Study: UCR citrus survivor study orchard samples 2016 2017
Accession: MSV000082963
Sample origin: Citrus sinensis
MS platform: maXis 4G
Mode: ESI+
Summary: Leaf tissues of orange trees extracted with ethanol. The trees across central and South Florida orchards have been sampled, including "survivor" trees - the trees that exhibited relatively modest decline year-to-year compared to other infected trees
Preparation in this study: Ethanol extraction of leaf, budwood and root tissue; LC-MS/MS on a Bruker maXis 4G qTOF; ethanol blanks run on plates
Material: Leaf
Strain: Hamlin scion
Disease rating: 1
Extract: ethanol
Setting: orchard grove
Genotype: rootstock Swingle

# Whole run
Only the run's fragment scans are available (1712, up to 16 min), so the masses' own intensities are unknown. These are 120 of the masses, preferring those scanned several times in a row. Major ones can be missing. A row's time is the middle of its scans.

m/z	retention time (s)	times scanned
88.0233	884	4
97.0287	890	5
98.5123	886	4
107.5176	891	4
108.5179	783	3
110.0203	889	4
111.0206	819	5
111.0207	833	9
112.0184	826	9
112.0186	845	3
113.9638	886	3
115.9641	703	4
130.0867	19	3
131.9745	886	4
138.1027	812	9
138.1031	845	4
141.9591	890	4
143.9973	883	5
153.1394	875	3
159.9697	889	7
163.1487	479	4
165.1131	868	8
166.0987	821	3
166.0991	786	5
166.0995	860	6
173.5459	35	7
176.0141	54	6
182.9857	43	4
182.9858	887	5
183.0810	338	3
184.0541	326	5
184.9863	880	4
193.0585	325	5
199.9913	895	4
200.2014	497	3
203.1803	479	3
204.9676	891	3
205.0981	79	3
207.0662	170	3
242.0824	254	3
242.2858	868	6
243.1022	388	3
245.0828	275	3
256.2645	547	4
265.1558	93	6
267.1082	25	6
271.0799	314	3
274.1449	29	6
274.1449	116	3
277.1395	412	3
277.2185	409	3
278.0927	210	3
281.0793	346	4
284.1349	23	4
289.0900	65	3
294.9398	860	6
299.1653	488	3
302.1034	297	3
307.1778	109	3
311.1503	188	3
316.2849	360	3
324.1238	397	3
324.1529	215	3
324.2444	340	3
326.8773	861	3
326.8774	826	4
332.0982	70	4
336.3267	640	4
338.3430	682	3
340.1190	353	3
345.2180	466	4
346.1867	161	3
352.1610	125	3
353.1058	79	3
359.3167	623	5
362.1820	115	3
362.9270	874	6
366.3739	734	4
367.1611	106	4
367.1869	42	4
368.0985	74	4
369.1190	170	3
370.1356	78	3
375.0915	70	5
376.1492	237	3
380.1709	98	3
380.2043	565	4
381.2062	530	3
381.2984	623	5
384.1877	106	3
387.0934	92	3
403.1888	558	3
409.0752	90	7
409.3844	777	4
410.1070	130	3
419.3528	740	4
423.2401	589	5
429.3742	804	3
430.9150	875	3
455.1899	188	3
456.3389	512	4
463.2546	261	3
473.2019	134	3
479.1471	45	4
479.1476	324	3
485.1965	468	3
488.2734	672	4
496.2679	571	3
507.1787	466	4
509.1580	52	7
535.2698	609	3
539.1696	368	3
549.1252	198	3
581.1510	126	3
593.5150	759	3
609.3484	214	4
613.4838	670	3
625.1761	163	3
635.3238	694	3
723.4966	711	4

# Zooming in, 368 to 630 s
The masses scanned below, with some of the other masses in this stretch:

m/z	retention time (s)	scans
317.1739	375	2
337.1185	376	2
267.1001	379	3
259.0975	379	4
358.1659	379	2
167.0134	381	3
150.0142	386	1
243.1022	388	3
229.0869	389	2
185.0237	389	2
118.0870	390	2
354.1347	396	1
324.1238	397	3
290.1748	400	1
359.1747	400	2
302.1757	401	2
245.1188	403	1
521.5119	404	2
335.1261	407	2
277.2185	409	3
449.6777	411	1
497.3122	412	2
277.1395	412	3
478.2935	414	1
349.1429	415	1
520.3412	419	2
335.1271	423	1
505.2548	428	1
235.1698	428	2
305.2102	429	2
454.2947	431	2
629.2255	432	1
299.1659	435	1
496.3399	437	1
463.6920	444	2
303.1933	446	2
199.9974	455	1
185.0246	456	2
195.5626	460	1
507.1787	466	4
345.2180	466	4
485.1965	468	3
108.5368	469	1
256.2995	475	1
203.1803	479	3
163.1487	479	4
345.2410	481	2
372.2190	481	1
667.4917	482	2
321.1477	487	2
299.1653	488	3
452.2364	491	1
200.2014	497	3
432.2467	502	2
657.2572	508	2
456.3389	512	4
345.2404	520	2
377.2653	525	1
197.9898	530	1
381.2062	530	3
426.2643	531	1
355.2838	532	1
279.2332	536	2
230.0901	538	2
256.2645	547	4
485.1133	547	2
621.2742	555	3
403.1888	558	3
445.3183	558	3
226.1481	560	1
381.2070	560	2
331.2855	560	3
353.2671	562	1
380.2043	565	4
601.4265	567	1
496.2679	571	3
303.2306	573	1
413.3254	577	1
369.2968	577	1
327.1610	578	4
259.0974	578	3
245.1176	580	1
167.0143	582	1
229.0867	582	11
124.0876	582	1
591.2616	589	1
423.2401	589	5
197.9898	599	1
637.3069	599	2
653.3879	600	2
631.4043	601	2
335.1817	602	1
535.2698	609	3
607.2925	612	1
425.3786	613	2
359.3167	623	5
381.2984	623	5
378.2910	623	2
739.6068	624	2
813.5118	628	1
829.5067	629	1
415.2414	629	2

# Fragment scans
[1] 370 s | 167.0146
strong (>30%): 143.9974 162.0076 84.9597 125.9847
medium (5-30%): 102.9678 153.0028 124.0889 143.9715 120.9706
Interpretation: Reads as manganese adduct ion (MnC6H10NO+). Estimated probability 0.63.

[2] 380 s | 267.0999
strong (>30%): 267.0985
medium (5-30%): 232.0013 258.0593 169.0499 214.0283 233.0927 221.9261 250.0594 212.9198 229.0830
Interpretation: Composition C15H16NaO3+; not identified further. Another ion of the same compound would help confirm this.

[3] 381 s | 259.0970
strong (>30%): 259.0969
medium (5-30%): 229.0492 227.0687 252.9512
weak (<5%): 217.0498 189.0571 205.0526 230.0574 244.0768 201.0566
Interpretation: Ion C15H15O4+, likely [M+H]+ of C15H14O4; structure open. This scan alone may not settle the call. Estimated probability 0.75.
Candidates for C15H14O4 [M+H]+, with the chance of each: 5-Methoxyseselin, COc1cc2c(c3oc(=O)ccc13)C=CC(C)(C)O2 (0.06) | Luvangetin, COc1c2c(cc3ccc(=O)oc13)C=CC(C)(C)O2 (0.05) | Alloxanthoxyletin, COc1cc2oc(=O)ccc2c2c1C=CC(C)(C)O2 (0.04) | Xanthoxyletin, COc1c2c(cc3oc(=O)ccc13)OC(C)(C)C=C2 (0.03) | other (0.82)
Fragment ions: 259.0969 precursor | 229.0492 C13H9O4+ (loss of C2H6) | 227.0687 C14H11O3+ (loss of CH4O) | 217.0498 C12H9O4+ (loss of C3H6)

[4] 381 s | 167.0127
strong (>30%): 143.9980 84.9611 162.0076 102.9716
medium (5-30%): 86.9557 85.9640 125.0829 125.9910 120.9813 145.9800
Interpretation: Reads as inorganic or metal-containing ion. Estimated probability 0.80.

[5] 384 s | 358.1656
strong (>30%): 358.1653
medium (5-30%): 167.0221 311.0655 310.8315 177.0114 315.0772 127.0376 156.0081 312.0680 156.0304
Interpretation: Ion formula probably C20H24NO5+. This scan alone may not settle the call.

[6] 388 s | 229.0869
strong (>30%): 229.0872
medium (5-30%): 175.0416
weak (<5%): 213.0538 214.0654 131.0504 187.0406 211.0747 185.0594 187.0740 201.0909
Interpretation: Composition C14H13O3+; not identified further. This scan alone may not settle the call.

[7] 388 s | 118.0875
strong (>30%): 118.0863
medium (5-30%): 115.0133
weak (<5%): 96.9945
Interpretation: Ion formula probably C5H12NO2+.

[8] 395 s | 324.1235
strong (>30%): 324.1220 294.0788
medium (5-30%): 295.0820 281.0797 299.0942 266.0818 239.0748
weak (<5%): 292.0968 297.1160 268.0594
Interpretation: Composition C19H18NO4+; not identified further.

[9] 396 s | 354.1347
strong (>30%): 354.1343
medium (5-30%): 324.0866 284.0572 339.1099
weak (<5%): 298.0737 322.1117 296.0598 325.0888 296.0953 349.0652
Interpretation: Composition C20H20NO5+; not identified further. This scan alone may not settle the call. Estimated probability 0.97.
Fragment ions: 354.1343 precursor | 324.0866 C18H14NO5+ (loss of C2H6) | 284.0572 C15H10NO5+ (loss of C5H10)

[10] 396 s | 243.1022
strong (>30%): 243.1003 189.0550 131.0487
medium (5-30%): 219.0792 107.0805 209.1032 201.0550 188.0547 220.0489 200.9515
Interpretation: Ion formula probably C15H15O3+. May be an in-source fragment.

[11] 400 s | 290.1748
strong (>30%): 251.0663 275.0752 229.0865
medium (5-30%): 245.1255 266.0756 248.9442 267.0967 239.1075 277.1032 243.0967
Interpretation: Composition C17H24NO3+; not identified further. This scan alone may not settle the call. Much of the strong signal is not assigned to this ion.

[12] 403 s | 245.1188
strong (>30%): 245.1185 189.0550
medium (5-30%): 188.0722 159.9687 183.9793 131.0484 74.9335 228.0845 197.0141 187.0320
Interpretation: Composition C15H17O3+; not identified further. This scan alone may not settle the call.

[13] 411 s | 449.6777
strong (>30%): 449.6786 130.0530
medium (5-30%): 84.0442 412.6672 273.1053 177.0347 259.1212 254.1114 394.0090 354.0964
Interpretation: By mass alone: 84.0442 C4H6NO+.

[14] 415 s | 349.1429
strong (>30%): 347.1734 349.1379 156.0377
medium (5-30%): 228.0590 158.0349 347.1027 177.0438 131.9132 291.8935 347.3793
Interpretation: Ion formula probably C20H22NaO4+. Another ion of the same compound would help confirm this.

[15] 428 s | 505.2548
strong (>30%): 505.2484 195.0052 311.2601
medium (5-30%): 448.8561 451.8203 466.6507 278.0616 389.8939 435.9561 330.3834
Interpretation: Ion formula probably C22H43NaO9P+. This scan alone may not settle the call.

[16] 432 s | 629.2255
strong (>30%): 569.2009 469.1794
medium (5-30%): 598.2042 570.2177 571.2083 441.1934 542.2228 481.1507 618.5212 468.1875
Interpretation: Ion formula probably C30H38NaO13+. This scan alone may not settle the call. Estimated probability 0.74.
Fragment ions: 469.1794 C24H30NaO8+

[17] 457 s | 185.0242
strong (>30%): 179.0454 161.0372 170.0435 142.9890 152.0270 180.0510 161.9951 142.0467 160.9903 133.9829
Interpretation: Unknown.

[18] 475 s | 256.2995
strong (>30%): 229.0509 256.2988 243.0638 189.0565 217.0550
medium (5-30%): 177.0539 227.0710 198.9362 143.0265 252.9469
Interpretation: Ion formula probably C17H38N+. Much of the strong signal is not assigned to this ion.

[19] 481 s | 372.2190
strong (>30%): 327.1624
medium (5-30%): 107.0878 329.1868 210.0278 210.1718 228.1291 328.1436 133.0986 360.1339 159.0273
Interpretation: Ion formula probably C22H30NO4+. This scan alone may not settle the call. Much of the strong signal is not assigned to this ion.

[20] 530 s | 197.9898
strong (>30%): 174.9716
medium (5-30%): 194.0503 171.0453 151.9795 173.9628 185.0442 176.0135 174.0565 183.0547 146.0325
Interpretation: Reads as inorganic or metal-containing ion. This scan alone may not settle the call. Estimated probability 0.76.

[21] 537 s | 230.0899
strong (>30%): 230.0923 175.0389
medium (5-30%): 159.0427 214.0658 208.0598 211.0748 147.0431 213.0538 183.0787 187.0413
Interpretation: Not annotated.

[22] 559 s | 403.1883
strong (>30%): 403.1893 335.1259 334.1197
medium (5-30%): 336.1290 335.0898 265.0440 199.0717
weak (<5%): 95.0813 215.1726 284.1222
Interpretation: Ion formula probably C24H28NaO4+. Estimated probability 0.56.
Fragment ions: 403.1893 precursor | 335.1259 C19H20NaO4+ (loss of C5H8) | 199.0717 C11H12NaO2+

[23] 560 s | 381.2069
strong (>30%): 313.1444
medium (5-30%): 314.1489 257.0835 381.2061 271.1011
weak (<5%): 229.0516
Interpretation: Ion formula probably C24H29O4+. This scan alone may not settle the call. Estimated probability 0.78.
Fragment ions: 381.2061 precursor | 313.1444 C19H21O4+ (loss of C5H8)

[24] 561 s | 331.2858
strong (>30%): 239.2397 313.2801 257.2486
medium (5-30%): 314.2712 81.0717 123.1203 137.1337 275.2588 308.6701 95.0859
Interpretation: Composition C19H39O4+; not identified further. Much of the strong signal is not assigned to this ion.

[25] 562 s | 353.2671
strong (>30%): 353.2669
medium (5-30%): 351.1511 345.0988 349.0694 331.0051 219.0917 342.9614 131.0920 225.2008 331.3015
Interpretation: Composition C19H38NaO4+; not identified further. Another ion of the same compound would help confirm this. Much of the strong signal is not assigned to this ion.

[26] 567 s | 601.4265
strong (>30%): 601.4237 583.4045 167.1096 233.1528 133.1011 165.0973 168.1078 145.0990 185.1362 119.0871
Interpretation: Ion formula probably C40H57O4+.

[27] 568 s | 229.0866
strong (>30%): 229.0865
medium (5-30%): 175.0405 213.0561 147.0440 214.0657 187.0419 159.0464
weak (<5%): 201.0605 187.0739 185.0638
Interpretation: Composition C14H13O3+; not identified further.

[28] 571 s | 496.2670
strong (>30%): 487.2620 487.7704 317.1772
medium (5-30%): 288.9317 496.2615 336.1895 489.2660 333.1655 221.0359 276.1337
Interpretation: No annotation.

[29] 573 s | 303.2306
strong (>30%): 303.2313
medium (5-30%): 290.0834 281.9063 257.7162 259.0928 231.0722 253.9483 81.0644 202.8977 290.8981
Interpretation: Ion formula probably C18H32NaO2+. Another ion of the same compound would help confirm this. Much of the strong signal is not assigned to this ion.

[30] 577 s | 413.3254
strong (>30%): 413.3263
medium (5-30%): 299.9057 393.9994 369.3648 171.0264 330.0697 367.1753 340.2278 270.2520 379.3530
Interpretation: Unassigned.

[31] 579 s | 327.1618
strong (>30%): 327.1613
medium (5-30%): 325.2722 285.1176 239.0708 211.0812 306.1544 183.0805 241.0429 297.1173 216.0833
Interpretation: Composition C20H23O4+; not identified further. This scan alone may not settle the call.

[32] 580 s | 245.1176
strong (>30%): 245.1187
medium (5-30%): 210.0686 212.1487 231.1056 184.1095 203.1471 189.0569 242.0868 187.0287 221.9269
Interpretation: Ion formula probably C15H17O3+. This scan alone may not settle the call. Much of the strong signal is not assigned to this ion.

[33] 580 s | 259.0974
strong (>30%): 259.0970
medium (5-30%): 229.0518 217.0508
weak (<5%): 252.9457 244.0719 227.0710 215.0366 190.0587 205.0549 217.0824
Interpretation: Ion formula probably C15H15O4+.

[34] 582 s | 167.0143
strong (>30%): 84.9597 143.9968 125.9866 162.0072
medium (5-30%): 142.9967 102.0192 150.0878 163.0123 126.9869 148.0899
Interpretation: Reads as manganese adduct ion (MnC6H10NO+). Estimated probability 0.63.

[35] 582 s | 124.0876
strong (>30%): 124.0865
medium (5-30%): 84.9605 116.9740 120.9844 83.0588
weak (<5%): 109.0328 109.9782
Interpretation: Composition C6H10N3+; not identified further. This scan alone may not settle the call.

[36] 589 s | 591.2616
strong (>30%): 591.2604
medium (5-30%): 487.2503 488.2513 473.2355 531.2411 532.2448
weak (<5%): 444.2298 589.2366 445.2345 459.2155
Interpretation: Losses from the precursor: C2H4O2 to 531.2411, C5H8O4 to 459.2155.

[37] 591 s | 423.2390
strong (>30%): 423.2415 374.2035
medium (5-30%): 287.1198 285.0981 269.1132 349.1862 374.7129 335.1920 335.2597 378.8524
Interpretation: Unassigned.

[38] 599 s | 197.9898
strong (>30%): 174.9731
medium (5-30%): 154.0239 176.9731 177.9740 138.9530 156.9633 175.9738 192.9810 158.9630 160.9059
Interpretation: Reads as inorganic or metal-containing ion. Estimated probability 0.80.

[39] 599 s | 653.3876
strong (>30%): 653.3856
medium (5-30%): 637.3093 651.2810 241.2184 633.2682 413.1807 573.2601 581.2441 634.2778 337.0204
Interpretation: Composition C33H58NaO11+; not identified further. This scan alone may not settle the call.

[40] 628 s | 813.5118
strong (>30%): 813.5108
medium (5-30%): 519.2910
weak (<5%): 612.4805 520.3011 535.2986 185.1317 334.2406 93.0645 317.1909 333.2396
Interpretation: Unassigned.

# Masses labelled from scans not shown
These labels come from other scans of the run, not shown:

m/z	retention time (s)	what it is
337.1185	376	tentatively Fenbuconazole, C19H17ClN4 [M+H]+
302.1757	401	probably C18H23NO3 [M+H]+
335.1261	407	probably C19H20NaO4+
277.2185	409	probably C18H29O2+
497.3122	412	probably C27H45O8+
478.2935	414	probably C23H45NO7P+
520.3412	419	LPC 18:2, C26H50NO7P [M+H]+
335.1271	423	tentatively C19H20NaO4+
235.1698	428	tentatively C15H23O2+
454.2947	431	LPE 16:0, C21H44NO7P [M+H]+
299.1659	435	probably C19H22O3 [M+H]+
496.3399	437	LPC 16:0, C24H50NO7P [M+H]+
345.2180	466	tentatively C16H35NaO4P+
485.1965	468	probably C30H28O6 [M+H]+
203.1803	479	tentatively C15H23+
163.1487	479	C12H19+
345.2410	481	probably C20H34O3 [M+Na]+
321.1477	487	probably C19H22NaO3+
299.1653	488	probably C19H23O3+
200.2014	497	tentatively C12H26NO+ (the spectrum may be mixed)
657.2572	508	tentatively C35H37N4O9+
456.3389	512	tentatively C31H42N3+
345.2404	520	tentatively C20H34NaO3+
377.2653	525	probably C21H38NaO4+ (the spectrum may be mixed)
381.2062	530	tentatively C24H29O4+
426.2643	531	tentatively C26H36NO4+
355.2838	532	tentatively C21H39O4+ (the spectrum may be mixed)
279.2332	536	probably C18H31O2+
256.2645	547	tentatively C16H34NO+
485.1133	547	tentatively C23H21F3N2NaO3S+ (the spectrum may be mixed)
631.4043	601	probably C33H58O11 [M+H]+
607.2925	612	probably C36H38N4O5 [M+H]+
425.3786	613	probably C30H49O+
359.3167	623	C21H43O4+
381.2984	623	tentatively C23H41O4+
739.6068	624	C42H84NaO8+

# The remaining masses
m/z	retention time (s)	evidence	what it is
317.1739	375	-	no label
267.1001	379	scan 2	probably C15H16NaO3+
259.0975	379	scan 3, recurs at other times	probably C15H14O4 [M+H]+ (perhaps background, or a peak's tail)
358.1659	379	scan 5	tentatively C20H24NO5+
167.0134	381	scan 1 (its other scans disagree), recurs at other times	probably a manganese adduct ion (perhaps background, or a peak's tail)
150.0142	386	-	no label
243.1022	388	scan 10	tentatively C15H15O3+
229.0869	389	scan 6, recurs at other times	probably C14H13O3+ (perhaps background, or a peak's tail)
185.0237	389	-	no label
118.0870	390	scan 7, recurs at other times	tentatively C5H12NO2+ (perhaps background, or a peak's tail)
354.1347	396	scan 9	probably C20H20NO5+
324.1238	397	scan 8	probably C19H18NO4+
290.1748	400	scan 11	probably C17H24NO3+ (the spectrum may be mixed)
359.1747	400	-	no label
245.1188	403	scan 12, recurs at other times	probably C15H17O3+ (perhaps background, or a peak's tail)
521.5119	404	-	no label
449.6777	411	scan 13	no label
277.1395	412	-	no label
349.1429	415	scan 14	tentatively C20H22NaO4+
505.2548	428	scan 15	tentatively C22H43NaO9P+
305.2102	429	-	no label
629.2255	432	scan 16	tentatively C30H38NaO13+
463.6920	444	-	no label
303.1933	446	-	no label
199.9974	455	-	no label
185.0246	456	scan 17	no label
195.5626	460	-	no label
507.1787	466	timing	probably [M+Na]+ of the molecule that gives 485.1965 (C30H28O6)
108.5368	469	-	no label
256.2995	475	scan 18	tentatively C17H38N+ (the spectrum may be mixed)
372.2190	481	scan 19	tentatively C22H30NO4+ (the spectrum may be mixed)
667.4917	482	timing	probably [2M+Na]+ of the molecule that gives 345.2410 (C20H34O3)
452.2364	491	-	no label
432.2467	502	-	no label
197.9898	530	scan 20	probably an inorganic or metal-containing ion
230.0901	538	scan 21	no label
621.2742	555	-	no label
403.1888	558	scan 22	tentatively C24H28NaO4+
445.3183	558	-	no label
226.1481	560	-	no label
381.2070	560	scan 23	tentatively C24H29O4+
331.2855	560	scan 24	probably C19H39O4+ (the spectrum may be mixed)
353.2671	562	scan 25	probably C19H38NaO4+ (the spectrum may be mixed)
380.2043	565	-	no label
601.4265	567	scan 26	tentatively C40H57O4+
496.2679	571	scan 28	no label
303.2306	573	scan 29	tentatively C18H32NaO2+ (the spectrum may be mixed)
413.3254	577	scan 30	no label
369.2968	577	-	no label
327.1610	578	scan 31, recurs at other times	probably C20H23O4+ (perhaps background, or a peak's tail)
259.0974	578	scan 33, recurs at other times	tentatively C15H15O4+ (perhaps background, or a peak's tail)
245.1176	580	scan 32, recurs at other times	tentatively C15H17O3+ (the spectrum may be mixed) (perhaps background, or a peak's tail)
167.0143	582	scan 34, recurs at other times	probably a manganese adduct ion (perhaps background, or a peak's tail)
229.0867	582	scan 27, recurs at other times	probably C14H13O3+ (perhaps background, or a peak's tail)
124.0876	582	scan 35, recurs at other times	probably C6H10N3+ (perhaps background, or a peak's tail)
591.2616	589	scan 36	no label
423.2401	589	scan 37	no label
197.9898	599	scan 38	probably an inorganic or metal-containing ion
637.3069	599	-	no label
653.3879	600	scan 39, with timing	probably [M+Na]+ of the molecule that gives 631.4043 (C33H58O11)
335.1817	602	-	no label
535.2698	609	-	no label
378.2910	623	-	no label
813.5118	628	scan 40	no label
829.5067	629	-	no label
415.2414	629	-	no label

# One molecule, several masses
- At 468 s, 2 masses probably come from one molecule, C30H28O6: 485.1965 [M+H]+ and 507.1787 [M+Na]+.
- At 481 s, 2 masses probably come from one molecule, C20H34O3: 345.2410 [M+Na]+ and 667.4917 [2M+Na]+.
- At 601 s, 2 masses probably come from one molecule, C33H58O11: 631.4043 [M+H]+ and 653.3879 [M+Na]+.